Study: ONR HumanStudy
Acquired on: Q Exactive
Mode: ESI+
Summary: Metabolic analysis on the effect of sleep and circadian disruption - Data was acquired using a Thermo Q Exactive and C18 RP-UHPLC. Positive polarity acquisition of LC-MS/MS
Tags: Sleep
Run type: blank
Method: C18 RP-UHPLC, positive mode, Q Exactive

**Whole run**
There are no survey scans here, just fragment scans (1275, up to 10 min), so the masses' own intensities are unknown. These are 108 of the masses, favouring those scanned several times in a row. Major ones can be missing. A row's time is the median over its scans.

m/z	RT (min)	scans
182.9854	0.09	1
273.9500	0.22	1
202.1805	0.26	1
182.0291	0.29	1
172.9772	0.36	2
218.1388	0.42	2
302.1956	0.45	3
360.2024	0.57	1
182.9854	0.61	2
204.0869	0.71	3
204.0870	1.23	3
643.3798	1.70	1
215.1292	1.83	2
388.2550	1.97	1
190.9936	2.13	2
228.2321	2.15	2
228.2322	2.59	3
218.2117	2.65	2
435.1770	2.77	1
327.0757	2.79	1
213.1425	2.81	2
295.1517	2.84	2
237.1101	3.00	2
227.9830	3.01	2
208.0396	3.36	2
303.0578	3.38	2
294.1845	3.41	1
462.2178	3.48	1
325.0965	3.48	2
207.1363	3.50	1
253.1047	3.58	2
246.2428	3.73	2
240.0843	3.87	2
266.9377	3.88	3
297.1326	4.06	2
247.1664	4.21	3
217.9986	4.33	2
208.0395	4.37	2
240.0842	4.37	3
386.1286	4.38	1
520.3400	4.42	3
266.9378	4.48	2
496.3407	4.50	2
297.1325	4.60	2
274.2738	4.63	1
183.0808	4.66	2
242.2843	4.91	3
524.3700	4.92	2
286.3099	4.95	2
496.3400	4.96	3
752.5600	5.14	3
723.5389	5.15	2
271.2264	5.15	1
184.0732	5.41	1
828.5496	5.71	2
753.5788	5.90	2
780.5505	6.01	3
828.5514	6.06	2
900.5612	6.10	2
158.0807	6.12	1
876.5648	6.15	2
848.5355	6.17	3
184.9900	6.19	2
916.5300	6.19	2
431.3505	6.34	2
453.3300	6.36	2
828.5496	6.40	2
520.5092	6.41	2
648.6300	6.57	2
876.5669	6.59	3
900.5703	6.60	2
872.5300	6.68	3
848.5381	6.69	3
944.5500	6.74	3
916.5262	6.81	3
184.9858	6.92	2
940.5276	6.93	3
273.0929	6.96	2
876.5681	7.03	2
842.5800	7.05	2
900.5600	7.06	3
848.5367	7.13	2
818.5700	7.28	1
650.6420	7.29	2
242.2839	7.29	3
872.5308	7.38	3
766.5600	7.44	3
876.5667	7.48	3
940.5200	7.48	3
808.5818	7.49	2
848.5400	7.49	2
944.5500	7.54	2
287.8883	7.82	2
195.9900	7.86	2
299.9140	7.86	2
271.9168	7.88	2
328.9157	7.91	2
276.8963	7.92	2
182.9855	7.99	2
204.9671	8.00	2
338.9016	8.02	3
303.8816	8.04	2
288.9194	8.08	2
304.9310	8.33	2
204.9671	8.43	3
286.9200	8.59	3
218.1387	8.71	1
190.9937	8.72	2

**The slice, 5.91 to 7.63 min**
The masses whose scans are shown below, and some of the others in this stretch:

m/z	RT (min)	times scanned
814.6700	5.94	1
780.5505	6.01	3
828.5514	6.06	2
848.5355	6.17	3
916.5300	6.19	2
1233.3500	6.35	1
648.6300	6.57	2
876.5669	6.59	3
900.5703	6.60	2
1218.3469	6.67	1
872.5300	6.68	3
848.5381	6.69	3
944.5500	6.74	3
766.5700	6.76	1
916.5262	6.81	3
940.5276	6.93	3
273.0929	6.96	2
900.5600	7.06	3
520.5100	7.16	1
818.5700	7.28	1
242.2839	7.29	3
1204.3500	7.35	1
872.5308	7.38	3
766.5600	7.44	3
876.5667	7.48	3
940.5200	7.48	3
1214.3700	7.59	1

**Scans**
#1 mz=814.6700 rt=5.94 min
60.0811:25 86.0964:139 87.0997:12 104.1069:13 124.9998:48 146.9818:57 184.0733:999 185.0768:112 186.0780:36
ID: Ion formula probably C47H93NO7P+. This ion alone may not settle the call.
Peak assignments:
  86.0964 C5H12N+
  124.9998 C2H6O4P+
  184.0733 C5H15NO4P+

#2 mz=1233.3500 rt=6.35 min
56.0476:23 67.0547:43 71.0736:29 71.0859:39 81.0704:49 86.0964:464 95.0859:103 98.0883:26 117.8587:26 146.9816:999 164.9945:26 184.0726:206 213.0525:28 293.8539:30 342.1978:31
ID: No formula scored well. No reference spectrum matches.

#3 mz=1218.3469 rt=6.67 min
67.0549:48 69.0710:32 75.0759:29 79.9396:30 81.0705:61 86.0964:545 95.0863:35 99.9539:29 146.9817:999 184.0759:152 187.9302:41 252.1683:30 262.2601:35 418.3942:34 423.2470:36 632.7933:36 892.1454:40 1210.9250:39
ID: No formula scored well. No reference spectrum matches.

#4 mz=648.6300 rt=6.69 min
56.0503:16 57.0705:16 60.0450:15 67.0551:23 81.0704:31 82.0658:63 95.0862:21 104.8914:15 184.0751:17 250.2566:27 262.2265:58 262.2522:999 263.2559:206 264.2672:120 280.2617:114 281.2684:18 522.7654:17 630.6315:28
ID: Likely formula C42H81NO3 ([M+H]+, ion C42H82NO3+).
Peak assignments:
  82.0658 C5H8N+
  262.2522 C18H32N+
  264.2672 C18H34N+

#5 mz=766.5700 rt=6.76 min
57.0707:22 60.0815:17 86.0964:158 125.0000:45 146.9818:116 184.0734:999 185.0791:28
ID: Composition C44H81NO7P+; not identified further. Class: Glycerophospholipids.
Peak assignments:
  86.0964 C5H12N+
  125.0000 C2H6O4P+
  184.0734 C5H15NO4P+

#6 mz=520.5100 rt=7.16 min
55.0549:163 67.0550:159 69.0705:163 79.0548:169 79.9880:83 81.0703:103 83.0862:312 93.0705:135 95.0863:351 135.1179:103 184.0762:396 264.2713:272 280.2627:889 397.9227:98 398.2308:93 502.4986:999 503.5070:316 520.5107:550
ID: Precursor ion composition C34H66NO2+; no structure assigned.
Peak assignments:
  55.0549 C4H7+
  67.0550 C5H7+
  69.0705 C5H9+
  79.0548 C6H7+
  81.0703 C6H9+
  83.0862 C6H11+
  93.0705 C7H9+
  95.0863 C7H11+
  280.2627 C18H34NO+
  502.4986 C34H64NO+
  520.5107 precursor

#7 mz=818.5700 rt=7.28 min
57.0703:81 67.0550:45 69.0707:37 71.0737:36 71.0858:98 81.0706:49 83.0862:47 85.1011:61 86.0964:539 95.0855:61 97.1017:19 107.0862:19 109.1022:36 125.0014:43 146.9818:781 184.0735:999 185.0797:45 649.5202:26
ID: Composition C45H82NNaO8P+; not identified further. Class: Glycerophospholipids.
Peak assignments:
  57.0703 C4H9+
  67.0550 C5H7+
  71.0858 C5H11+
  81.0706 C6H9+
  83.0862 C6H11+
  85.1011 C6H13+
  86.0964 C5H12N+
  95.0855 C7H11+
  146.9818 C2H5NaO4P+

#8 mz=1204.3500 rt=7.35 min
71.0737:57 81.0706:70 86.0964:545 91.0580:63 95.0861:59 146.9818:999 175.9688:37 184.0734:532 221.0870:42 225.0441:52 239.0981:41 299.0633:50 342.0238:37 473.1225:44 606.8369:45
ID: No formula scored well. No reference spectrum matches.

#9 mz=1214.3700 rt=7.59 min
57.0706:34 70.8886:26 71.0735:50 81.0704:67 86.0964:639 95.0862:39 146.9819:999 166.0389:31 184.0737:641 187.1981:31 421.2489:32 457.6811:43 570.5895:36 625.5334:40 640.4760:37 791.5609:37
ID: No formula scored well. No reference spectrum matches.

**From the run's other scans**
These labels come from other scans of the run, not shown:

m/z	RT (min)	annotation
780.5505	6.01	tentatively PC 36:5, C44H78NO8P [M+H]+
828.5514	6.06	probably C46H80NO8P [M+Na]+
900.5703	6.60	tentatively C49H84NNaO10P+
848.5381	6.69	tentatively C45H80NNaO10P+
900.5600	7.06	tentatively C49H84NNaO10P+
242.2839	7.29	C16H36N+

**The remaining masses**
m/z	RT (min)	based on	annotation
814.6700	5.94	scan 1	tentatively C47H93NO7P+
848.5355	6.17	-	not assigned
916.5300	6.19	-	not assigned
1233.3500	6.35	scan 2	not assigned
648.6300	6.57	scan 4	probably C42H81NO3 [M+H]+
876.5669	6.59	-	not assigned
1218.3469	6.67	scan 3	not assigned
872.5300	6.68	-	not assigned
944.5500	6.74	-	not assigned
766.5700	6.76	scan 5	C44H81NO7P+
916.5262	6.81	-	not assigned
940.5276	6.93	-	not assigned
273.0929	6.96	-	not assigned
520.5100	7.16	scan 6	C34H66NO2+
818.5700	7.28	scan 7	C45H82NNaO8P+
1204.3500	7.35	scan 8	not assigned
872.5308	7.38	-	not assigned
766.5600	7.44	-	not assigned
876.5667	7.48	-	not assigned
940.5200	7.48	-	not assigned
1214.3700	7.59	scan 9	not assigned